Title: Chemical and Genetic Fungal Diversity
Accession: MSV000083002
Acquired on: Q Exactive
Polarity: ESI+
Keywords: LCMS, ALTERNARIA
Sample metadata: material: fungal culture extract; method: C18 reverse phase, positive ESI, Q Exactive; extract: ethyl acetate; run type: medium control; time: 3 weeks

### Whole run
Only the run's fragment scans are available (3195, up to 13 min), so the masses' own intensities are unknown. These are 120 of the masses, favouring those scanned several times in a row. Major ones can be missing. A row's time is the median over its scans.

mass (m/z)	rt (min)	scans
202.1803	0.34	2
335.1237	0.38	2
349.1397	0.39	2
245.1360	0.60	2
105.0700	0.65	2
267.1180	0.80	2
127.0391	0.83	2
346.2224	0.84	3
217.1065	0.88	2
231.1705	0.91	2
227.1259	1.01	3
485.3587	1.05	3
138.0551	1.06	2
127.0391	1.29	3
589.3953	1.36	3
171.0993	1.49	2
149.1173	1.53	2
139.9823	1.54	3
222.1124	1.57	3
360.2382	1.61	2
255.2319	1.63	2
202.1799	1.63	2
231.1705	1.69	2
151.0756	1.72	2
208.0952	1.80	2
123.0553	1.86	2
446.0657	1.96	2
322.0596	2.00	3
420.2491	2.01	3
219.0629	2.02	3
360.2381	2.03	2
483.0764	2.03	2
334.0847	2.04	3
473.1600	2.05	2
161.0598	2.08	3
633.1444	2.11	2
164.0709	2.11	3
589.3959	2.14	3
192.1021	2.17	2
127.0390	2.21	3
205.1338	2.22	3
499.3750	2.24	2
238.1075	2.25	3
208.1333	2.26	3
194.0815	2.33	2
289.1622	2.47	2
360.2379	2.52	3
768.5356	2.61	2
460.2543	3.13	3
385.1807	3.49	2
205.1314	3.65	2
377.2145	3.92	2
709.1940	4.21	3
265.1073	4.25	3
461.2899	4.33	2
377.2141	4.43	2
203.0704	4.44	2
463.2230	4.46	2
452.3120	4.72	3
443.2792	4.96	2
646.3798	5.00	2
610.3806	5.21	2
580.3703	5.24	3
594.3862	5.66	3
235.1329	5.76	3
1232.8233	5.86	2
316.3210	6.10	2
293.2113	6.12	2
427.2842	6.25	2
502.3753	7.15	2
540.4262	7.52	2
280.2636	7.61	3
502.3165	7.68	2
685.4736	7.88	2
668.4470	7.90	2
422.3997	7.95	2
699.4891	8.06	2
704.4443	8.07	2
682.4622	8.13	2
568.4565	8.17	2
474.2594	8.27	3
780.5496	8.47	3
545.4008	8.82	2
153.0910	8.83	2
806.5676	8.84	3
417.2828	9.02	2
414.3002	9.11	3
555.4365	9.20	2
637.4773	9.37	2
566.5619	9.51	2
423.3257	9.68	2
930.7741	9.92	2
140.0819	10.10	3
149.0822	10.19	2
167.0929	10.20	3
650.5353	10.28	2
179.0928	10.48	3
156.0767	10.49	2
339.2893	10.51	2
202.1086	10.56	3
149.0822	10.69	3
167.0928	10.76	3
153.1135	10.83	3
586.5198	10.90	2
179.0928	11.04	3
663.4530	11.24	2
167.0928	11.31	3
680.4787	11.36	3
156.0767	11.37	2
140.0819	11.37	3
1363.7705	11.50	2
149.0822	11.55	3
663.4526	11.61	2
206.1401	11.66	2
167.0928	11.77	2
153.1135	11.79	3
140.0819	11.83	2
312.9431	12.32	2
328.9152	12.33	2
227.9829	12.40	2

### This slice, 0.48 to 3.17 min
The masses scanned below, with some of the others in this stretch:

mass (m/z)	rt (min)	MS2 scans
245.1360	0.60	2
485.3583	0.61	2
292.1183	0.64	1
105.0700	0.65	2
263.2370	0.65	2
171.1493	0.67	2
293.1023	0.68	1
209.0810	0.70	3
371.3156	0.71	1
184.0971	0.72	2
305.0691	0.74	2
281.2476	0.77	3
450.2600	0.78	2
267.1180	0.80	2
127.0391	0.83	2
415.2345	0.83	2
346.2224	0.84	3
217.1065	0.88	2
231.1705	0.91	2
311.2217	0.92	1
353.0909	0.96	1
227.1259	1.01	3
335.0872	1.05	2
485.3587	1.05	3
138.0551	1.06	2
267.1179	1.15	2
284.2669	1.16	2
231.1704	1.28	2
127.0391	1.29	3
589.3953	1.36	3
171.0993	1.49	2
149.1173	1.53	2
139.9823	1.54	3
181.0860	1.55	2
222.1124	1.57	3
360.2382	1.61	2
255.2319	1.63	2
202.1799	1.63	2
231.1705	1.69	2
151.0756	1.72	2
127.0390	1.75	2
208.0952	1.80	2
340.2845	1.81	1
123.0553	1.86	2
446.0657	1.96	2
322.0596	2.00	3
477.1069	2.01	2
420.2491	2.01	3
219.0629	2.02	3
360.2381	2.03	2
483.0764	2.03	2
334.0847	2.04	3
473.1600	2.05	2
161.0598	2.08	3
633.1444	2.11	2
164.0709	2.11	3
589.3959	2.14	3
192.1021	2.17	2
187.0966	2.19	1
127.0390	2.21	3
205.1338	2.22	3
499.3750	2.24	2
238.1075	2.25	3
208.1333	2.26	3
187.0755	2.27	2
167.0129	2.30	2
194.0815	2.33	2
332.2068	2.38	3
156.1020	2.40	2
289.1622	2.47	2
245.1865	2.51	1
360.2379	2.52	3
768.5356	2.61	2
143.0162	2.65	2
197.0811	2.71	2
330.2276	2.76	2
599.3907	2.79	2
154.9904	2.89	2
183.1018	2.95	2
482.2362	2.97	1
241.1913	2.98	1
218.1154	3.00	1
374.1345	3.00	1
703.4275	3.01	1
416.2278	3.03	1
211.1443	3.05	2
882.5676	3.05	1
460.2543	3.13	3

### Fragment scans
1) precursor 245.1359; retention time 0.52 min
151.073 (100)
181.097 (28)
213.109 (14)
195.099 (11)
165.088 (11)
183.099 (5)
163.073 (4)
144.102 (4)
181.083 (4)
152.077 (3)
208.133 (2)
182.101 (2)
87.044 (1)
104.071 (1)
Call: Ion formula probably C8H17N6O3+. A better scan would help confirm this.
Fragment ions: m/z 213.109 C7H13N6O2+ loss of CH4O; m/z 195.099 C7H11N6O+; m/z 165.088 C6H9N6+; m/z 163.073 C6H7N6+
Structure candidates for C8H16N6O3 [M+H]+, most likely first: COCNc1nc(NCO)nc(NCOC)n1 25%; COCN(COC)c1nc(N)nc(NCO)n1 11%; other 64%

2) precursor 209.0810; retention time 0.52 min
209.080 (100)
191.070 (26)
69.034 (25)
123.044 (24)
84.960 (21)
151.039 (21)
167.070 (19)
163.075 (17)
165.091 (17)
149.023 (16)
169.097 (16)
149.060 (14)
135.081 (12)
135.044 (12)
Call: The ion is best explained as C11H13O4+.
Fragment ions: m/z 209.080 C11H13O4+ (precursor); m/z 191.070 C11H11O3+ loss of H2O; m/z 167.070 C9H11O3+ loss of C2H2O; m/z 165.091 C10H13O2+ loss of CO2; m/z 163.075 C10H11O2+ loss of CH2O2; m/z 151.039 C8H7O3+ loss of C3H6O; m/z 149.060 C9H9O2+ loss of C2H4O2; m/z 149.023 C8H5O3+ loss of C3H8O; m/z 135.081 C9H11O+ loss of C2H2O3; m/z 135.044 C8H7O2+ loss of C3H6O2; m/z 123.044 C7H7O2+ loss of C4H6O2; m/z 69.034 C4H5O+ loss of C7H8O3

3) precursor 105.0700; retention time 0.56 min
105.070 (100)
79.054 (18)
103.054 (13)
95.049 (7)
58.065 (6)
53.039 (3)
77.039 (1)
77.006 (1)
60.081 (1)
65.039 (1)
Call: Composition C8H9+; not identified further.

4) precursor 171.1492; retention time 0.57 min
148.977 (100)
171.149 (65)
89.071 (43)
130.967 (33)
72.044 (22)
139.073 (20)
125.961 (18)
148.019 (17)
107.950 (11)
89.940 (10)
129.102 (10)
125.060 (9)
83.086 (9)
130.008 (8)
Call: Ion formula probably C9H19N2O+. Some main peaks are unassigned, so the spectrum may be mixed.

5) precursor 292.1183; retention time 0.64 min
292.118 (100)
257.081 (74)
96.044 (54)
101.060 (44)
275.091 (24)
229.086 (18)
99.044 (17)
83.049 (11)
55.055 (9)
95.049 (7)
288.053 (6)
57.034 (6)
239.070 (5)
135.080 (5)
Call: Composition C15H18NO5+; not identified further.
Fragment ions: m/z 292.118 C15H18NO5+ (precursor); m/z 275.091 C15H15O5+ loss of NH3; m/z 257.081 C15H13O4+ loss of H2O + NH3; m/z 239.070 C15H11O3+ loss of 2 H2O + NH3; m/z 229.086 C14H13O3+ loss of CH5NO2; m/z 135.080 C9H11O+ loss of C6H7NO4; m/z 101.060 C5H9O2+ loss of C10H9NO3; m/z 99.044 C5H7O2+ loss of C10H11NO3; m/z 95.049 C6H7O+ loss of C9H11NO4; m/z 83.049 C5H7O+; m/z 57.034 C3H5O+; m/z 55.055 C4H7+

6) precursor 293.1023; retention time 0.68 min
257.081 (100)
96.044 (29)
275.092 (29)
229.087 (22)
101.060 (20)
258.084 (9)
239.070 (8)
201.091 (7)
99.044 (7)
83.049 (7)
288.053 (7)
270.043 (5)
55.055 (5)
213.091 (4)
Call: Formula C15H16O6, ion [M+H]+. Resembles Altenuene (COc1cc(O)c2c(c1)C1=CC(O)C(O)CC1(C)OC2=O) but not peak for peak; possibly an isomer. Compound class: Organoheterocyclic compounds > Benzopyrans.
Fragment ions: m/z 275.092 C15H15O5+ loss of H2O; m/z 257.081 C15H13O4+ loss of 2 H2O; m/z 239.070 C15H11O3+ loss of 3 H2O; m/z 229.087 C14H13O3+ loss of CH2O2 + H2O; m/z 213.091 C14H13O2+ loss of CH4O4; m/z 201.091 C13H13O2+ loss of C2H4O4

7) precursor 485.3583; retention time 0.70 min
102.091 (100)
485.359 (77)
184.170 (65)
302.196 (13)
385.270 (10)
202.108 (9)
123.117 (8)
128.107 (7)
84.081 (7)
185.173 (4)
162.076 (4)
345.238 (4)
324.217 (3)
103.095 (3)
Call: C26H49N2O6+; most likely C26H48N2O6 as [M+H]+. No structure assigned. Likely class: Piperidines.
Fragment ions: m/z 485.359 C26H49N2O6+ (precursor); m/z 385.270 C20H37N2O5+ loss of C6H12O; m/z 302.196 C15H28NO5+ loss of C11H21NO; m/z 202.108 C9H16NO4+; m/z 184.170 C11H22NO+; m/z 128.107 C7H14NO+; m/z 123.117 C9H15+; m/z 102.091 C5H12NO+; m/z 84.081 C5H10N+
Structure candidates for C26H48N2O6 [M+H]+, most likely first: CC1(C)CC(OC(=O)CCC(=O)OC2CC(C)(C)N(CCO)C(C)(C)C2)CC(C)(C)N1CCO 49%; CCON1C(C)(C)CC(OC(=O)CCC(=O)OC2CC(C)(C)N(OCC)C(C)(C)C2)CC1(C)C 5%; other 46%

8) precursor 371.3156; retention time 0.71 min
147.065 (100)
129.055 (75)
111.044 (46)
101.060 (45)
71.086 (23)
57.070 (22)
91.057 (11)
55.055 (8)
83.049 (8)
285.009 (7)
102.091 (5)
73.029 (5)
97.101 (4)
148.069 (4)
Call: Level 3: C22H42O4 | [M+H]+ | Di(2-ethylhexyl) adipate or isomer | C(CC)CC(CC)COC(=O)CCCCC(=O)OCC(CC)CCCC. Class: Lipids and lipid-like molecules / Fatty Acyls.
Fragment ions: m/z 147.065 C6H11O4+; m/z 129.055 C6H9O3+; m/z 111.044 C6H7O2+; m/z 101.060 C5H9O2+; m/z 71.086 C5H11+; m/z 57.070 C4H9+; m/z 55.055 C4H7+

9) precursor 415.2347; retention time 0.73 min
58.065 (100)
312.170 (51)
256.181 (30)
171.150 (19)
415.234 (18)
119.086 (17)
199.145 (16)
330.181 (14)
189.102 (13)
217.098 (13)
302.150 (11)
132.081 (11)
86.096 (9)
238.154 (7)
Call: C22H30N4O4, seen as [M+H]+. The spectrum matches Tentoxin, CN1C(=O)CNC(=O)C(=Cc2ccccc2)N(C)C(=O)C(CC(C)C)NC(=O)C1C (MSI level 2). Regioisomers cannot be ruled out by MS2. Belongs to Organic acids and derivatives > Carboxylic acids and derivatives.
Fragment ions: m/z 415.234 C22H31N4O4+ (precursor); m/z 330.181 C18H24N3O3+ loss of C4H7NO; m/z 312.170 C18H22N3O2+ loss of C4H9NO2; m/z 302.150 C16H20N3O3+ loss of C6H11NO; m/z 256.181 C16H22N3+ loss of C6H9NO4; m/z 238.154 C12H20N3O2+ loss of C10H11NO2; m/z 217.098 C12H13N2O2+ loss of C10H18N2O2; m/z 199.145 C10H19N2O2+; m/z 189.102 C11H13N2O+; m/z 171.150 C9H19N2O+; m/z 132.081 C9H10N+; m/z 86.096 C5H12N+; m/z 58.065 C3H8N+

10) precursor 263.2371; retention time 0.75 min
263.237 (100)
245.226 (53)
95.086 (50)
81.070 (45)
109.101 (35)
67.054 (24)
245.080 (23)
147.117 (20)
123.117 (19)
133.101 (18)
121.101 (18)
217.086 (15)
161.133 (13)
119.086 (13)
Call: Composition C18H31O+; not identified further. Likely class: Fatty Acyls.
Fragment ions: m/z 263.237 C18H31O+ (precursor); m/z 245.226 C18H29+ loss of H2O; m/z 161.133 C12H17+ loss of C6H14O; m/z 147.117 C11H15+ loss of C7H16O; m/z 133.101 C10H13+ loss of C8H18O; m/z 123.117 C9H15+ loss of C9H16O; m/z 121.101 C9H13+ loss of C9H18O; m/z 119.086 C9H11+ loss of C9H20O; m/z 109.101 C8H13+ loss of C10H18O; m/z 95.086 C7H11+ loss of C11H20O; m/z 81.070 C6H9+ loss of C12H22O; m/z 67.054 C5H7+ loss of C13H24O

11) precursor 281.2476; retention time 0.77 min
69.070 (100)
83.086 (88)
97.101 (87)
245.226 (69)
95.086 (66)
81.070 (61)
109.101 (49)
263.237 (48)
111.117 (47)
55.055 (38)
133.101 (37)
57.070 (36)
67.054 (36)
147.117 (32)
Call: Composition C18H33O2+; not identified further. Likely class: Fatty Acyls.
Fragment ions: m/z 263.237 C18H31O+ loss of H2O; m/z 245.226 C18H29+ loss of 2 H2O; m/z 147.117 C11H15+; m/z 133.101 C10H13+; m/z 111.117 C8H15+ loss of C10H18O2; m/z 109.101 C8H13+ loss of C10H20O2; m/z 97.101 C7H13+ loss of C11H20O2; m/z 95.086 C7H11+ loss of C11H22O2; m/z 83.086 C6H11+ loss of C12H22O2; m/z 81.070 C6H9+; m/z 69.070 C5H9+; m/z 67.054 C5H7+; m/z 57.070 C4H9+; m/z 55.055 C4H7+

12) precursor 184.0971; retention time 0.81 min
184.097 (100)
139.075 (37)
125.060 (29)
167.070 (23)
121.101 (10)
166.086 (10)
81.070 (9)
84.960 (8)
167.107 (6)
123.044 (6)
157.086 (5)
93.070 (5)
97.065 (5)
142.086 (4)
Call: Composition C9H14NO3+; not identified further.
Fragment ions: m/z 184.097 C9H14NO3+ (precursor); m/z 167.070 C9H11O3+ loss of NH3; m/z 166.086 C9H12NO2+ loss of H2O; m/z 157.086 C8H13O3+ loss of HCN; m/z 142.086 C7H12NO2+ loss of C2H2O; m/z 139.075 C8H11O2+ loss of CH3NO; m/z 125.060 C7H9O2+ loss of C2H5NO; m/z 123.044 C7H7O2+ loss of C2H7NO; m/z 97.065 C6H9O+ loss of C3H5NO2; m/z 93.070 C7H9+ loss of C2H5NO3; m/z 81.070 C6H9+ loss of C3H5NO3

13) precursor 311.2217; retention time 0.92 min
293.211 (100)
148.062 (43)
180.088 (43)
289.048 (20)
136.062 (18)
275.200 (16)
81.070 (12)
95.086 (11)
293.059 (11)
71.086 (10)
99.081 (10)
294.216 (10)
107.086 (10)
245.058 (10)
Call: C18H31O4+; most likely C18H30O4 as [M+H]+. No structure assigned.
Fragment ions: m/z 293.211 C18H29O3+ loss of H2O; m/z 275.200 C18H27O2+ loss of 2 H2O; m/z 107.086 C8H11+; m/z 99.081 C6H11O+; m/z 95.086 C7H11+; m/z 81.070 C6H9+; m/z 71.086 C5H11+

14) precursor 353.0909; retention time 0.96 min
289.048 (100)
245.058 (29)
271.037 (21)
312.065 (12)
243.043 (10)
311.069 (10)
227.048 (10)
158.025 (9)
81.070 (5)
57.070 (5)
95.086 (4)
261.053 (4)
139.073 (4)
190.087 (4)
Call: Reads as iron adduct ion (FeC15H23NO5+).

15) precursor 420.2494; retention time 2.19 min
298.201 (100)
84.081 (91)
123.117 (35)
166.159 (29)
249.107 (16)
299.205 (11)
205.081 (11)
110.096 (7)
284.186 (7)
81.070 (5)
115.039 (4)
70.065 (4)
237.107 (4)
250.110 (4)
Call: Fragments with one fitting formula: 166.159 C11H20N+, 123.117 C9H15+, 110.096 C7H12N+, 84.081 C5H10N+. Possible markers: 84.081 (lysine or pipecolate immonium). Tentative formulas, best first: C22H34N3O5+, score 0.37. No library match.

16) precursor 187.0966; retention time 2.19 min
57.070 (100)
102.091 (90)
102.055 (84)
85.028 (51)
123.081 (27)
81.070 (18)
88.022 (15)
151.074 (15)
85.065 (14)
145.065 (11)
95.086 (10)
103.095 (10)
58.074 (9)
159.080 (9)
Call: Ion formula probably C9H15O4+.

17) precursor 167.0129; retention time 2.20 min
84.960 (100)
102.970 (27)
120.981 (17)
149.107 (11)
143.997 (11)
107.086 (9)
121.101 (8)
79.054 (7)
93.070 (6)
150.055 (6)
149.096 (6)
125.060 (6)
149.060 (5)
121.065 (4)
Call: Reads as calcium adduct ion (CaC5H7N2O2+). A better scan would help confirm this.

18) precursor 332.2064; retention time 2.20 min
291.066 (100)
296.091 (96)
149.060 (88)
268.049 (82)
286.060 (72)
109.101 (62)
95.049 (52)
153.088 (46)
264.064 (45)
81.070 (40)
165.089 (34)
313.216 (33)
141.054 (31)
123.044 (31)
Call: Ion formula probably C16H30NO6+. A better scan would help confirm this.

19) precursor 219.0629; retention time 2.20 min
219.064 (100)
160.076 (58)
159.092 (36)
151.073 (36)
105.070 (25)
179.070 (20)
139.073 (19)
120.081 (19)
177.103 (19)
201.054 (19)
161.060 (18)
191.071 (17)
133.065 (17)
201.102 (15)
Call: Fragments with one fitting formula: 105.070 C8H9+. Formula: undetermined. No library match.

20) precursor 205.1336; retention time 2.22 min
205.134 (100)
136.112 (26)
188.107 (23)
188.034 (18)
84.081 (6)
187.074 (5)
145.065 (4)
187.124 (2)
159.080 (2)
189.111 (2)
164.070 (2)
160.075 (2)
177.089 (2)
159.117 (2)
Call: Ion formula probably C12H17N2O+.
Fragment ions: m/z 205.134 C12H17N2O+ (precursor); m/z 188.107 C12H14NO+ loss of NH3; m/z 187.124 C12H15N2+ loss of H2O; m/z 160.075 C10H10NO+ loss of C2H7N; m/z 159.080 C11H11O+ loss of CH6N2; m/z 145.065 C10H9O+ loss of C2H8N2; m/z 136.112 C9H14N+ loss of C3H3NO; m/z 84.081 C5H10N+ loss of C7H7NO

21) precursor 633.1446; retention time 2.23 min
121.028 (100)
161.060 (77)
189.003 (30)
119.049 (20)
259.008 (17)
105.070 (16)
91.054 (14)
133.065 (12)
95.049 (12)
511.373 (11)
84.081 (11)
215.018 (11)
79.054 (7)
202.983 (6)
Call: Fragments with one fitting formula: 105.070 C8H9+, 95.049 C6H7O+, 91.054 C7H7+, 84.081 C5H10N+, 79.054 C6H7+. Formula: undetermined. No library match.

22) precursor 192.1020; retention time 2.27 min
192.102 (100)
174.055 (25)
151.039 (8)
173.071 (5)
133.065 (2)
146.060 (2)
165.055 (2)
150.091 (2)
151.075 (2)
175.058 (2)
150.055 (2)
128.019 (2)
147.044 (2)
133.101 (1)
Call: Ion formula probably C11H14NO2+. A better scan would help confirm this.

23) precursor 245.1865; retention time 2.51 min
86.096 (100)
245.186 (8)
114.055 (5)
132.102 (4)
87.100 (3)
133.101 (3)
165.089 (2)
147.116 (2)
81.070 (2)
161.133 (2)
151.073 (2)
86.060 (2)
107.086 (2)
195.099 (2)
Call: Formula C12H24N2O3, ion [M+H]+. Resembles Leucylleucine (C(CC(C)C)(NC(=O)C(N)CC(C)C)C(=O)O) but not peak for peak; possibly an isomer. Ambiguous: H-Leu-Ile-OH (CCC(C)C(NC(=O)C(N)CC(C)C)C(=O)O) fits too. (Organic acids and derivatives > Carboxylic acids and derivatives).
Fragment ions: m/z 245.186 C12H25N2O3+ (precursor); m/z 132.102 C6H14NO2+ loss of C6H11NO; m/z 86.096 C5H12N+ loss of C7H13NO3

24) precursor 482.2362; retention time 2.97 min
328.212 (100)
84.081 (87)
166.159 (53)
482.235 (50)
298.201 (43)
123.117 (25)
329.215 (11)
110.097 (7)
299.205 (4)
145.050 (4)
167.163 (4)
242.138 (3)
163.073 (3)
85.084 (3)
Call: C22H37NNaO9+; most likely C22H37NO9 as [M+Na]+. No structure assigned. Another ion of the same compound would help confirm this.
Fragment ions: m/z 482.235 C22H37NNaO9+ (precursor); m/z 328.212 C17H30NO5+ loss of C5H7NaO4; m/z 298.201 C16H28NO4+ loss of C6H9NaO5; m/z 166.159 C11H20N+; m/z 145.050 C6H9O4+; m/z 123.117 C9H15+; m/z 110.097 C7H12N+; m/z 84.081 C5H10N+

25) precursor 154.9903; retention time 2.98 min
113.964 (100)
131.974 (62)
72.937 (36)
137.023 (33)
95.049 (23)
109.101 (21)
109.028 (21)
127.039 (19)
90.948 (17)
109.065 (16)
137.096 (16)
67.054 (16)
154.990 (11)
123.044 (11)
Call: Reads as iron adduct ion (FeC4H7N2O+).

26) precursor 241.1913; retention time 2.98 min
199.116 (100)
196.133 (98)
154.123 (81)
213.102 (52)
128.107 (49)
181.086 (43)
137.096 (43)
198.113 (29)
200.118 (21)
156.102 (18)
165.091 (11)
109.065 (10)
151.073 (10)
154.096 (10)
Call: C13H25N2O2+; most likely C13H21NO2 as [M+NH4]+. No structure assigned.
Fragment ions: m/z 196.133 C11H18NO2+ loss of C2H7N; m/z 156.102 C8H14NO2+ loss of C5H11N; m/z 154.123 C9H16NO+ loss of C4H9NO; m/z 137.096 C9H13O+ loss of C4H12N2O; m/z 128.107 C7H14NO+ loss of C6H11NO; m/z 109.065 C7H9O+ loss of C6H16N2O

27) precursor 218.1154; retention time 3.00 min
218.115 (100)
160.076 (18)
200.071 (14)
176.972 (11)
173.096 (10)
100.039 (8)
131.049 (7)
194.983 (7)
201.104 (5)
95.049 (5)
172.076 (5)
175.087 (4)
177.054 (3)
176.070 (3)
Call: Composition C11H17NNaO2+; not identified further. Another ion of the same compound would help confirm this.

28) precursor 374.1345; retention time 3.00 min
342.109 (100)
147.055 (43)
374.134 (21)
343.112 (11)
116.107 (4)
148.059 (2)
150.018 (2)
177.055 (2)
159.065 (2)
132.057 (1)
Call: Formula only (level 4): C18H19N3O6, [M+H]+.
Fragment ions: m/z 374.134 C18H20N3O6+ (precursor); m/z 342.109 C17H16N3O5+ loss of CH4O; m/z 147.055 C8H7N2O+

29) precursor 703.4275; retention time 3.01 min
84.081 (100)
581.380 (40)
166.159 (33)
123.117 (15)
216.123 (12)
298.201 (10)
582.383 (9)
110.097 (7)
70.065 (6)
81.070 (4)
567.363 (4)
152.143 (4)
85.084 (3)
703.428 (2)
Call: Fragments with one fitting formula: 166.159 C11H20N+, 123.117 C9H15+, 110.097 C7H12N+, 84.081 C5H10N+, 70.065 C4H8N+. Possible markers: 84.081 (lysine or pipecolate immonium). Formula: undetermined. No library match.

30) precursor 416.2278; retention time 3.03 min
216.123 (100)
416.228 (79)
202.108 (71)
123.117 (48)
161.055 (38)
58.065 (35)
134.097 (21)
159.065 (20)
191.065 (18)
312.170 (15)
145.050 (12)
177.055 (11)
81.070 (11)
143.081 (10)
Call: C20H34NO8+; most likely C20H33NO8 as [M+H]+. No structure assigned. A better scan would help confirm this.
Fragment ions: m/z 416.228 C20H34NO8+ (precursor); m/z 216.123 C10H18NO4+; m/z 202.108 C9H16NO4+; m/z 177.055 C10H9O3+; m/z 159.065 C7H11O4+; m/z 145.050 C6H9O4+; m/z 134.097 C9H12N+; m/z 123.117 C9H15+; m/z 81.070 C6H9+; m/z 58.065 C3H8N+

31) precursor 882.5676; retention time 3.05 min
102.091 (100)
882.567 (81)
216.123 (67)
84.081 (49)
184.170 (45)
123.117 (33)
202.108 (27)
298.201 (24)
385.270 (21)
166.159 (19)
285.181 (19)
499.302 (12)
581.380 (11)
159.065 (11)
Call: Fragments with one fitting formula: 166.159 C11H20N+, 159.065 C7H11O4+, 123.117 C9H15+, 102.091 C5H12NO+, 84.081 C5H10N+. Possible markers: 84.081 (lysine or pipecolate immonium). Formula: undetermined. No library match.

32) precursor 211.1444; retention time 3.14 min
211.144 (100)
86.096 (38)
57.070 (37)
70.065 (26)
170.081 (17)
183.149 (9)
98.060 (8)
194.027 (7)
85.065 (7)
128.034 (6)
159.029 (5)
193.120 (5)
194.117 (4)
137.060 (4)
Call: C11H19N2O2+; most likely C11H18N2O2 as [M+H]+. No structure assigned. Likely class: Carboxylic acids and derivatives.
Fragment ions: m/z 211.144 C11H19N2O2+ (precursor); m/z 194.117 C11H16NO2+ loss of NH3; m/z 183.149 C10H19N2O+ loss of CO; m/z 137.060 C8H9O2+ loss of C3H10N2; m/z 98.060 C5H8NO+ loss of C6H11NO; m/z 86.096 C5H12N+ loss of C6H7NO2; m/z 85.065 C5H9O+ loss of C6H10N2O; m/z 70.065 C4H8N+ loss of C7H11NO2; m/z 57.070 C4H9+ loss of C7H10N2O2
Structure candidates for C11H18N2O2 [M+H]+, most likely first: Cyclo(proline-leucine), CC(C)CC1NC(=O)C2CCCN2C1=O 29%; CC(C)CC1C(=O)NC2CCCN2C1=O 4%; other 67%

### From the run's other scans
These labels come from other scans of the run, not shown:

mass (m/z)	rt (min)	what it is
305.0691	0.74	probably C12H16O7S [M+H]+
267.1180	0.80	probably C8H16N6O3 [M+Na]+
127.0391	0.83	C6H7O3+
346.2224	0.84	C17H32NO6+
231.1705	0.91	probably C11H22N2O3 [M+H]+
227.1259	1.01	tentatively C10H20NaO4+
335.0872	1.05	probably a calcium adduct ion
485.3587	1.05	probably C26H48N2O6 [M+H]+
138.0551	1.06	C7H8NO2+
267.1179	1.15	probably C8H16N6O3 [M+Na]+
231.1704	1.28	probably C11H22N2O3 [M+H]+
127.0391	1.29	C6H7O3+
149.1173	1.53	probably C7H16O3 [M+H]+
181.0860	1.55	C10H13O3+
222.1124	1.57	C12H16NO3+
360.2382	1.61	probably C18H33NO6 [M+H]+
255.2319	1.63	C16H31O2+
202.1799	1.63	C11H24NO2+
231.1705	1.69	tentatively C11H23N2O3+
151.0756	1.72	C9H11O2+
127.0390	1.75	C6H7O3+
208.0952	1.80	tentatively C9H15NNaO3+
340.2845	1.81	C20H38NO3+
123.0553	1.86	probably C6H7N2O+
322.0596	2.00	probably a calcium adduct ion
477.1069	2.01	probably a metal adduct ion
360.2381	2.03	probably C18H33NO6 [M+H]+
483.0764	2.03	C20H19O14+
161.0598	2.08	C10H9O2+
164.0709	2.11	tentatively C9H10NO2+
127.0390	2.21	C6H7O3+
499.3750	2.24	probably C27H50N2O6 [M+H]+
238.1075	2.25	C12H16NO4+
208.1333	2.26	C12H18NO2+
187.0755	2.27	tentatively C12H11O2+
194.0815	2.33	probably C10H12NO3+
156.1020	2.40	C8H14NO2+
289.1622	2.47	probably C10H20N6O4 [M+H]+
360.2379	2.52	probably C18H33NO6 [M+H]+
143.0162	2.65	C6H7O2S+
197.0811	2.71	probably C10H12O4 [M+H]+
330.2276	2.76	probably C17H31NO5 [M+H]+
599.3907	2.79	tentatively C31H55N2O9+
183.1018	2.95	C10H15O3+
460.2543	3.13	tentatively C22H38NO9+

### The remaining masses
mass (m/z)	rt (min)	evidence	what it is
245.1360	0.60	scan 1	tentatively C8H17N6O3+
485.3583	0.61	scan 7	probably C26H48N2O6 [M+H]+
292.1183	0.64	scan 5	C15H18NO5+
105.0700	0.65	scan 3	probably C8H9+
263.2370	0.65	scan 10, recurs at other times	C18H31O+ (perhaps background, or a peak's tail)
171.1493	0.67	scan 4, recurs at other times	tentatively C9H19N2O+ (the spectrum may be mixed) (perhaps background, or a peak's tail)
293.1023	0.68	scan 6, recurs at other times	tentatively Altenuene or an isomer, C15H16O6 [M+H]+ (perhaps background, or a peak's tail)
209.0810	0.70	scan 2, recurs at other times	C11H13O4+ (perhaps background, or a peak's tail)
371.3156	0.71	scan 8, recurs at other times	tentatively Di(2-ethylhexyl) adipate or an isomer, C22H42O4 [M+H]+, usually a lab contaminant (perhaps background, or a peak's tail)
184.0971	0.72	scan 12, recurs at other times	C9H14NO3+ (perhaps background, or a peak's tail)
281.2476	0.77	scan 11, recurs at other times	C18H33O2+ (perhaps background, or a peak's tail)
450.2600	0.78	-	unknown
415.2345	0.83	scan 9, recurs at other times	putatively Tentoxin or an isomer, C22H30N4O4 [M+H]+ (perhaps background, or a peak's tail)
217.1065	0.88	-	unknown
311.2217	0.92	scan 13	probably C18H30O4 [M+H]+
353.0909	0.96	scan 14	probably an iron adduct ion
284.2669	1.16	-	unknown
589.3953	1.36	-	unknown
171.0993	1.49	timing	probably [M+Na]+ of the molecule that gives 149.1173 (C7H16O3)
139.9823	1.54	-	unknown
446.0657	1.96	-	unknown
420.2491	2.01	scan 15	unknown
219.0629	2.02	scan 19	unknown
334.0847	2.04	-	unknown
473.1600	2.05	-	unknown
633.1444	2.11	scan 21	unknown
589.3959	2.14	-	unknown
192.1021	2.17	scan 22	tentatively C11H14NO2+
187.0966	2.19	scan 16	tentatively C9H15O4+
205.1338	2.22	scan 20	tentatively C12H17N2O+
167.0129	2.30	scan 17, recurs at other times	probably a calcium adduct ion (perhaps background, or a peak's tail)
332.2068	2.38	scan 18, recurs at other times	tentatively C16H30NO6+ (perhaps background, or a peak's tail)
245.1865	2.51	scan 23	tentatively Leucylleucine or an isomer, C12H24N2O3 [M+H]+
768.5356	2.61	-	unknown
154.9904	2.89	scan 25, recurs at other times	probably an iron adduct ion (perhaps background, or a peak's tail)
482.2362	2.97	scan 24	probably C22H37NO9 [M+Na]+
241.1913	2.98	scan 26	probably C13H21NO2 [M+NH4]+
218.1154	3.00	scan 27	probably C11H17NNaO2+
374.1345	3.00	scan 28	probably C18H19N3O6 [M+H]+
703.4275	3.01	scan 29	unknown
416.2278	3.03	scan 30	probably C20H33NO8 [M+H]+
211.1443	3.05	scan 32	probably C11H18N2O2 [M+H]+
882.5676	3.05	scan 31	unknown

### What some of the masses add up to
- At 1.53 min, 2 masses probably come from one molecule, C7H16O3: 149.1173 [M+H]+ and 171.0993 [M+Na]+.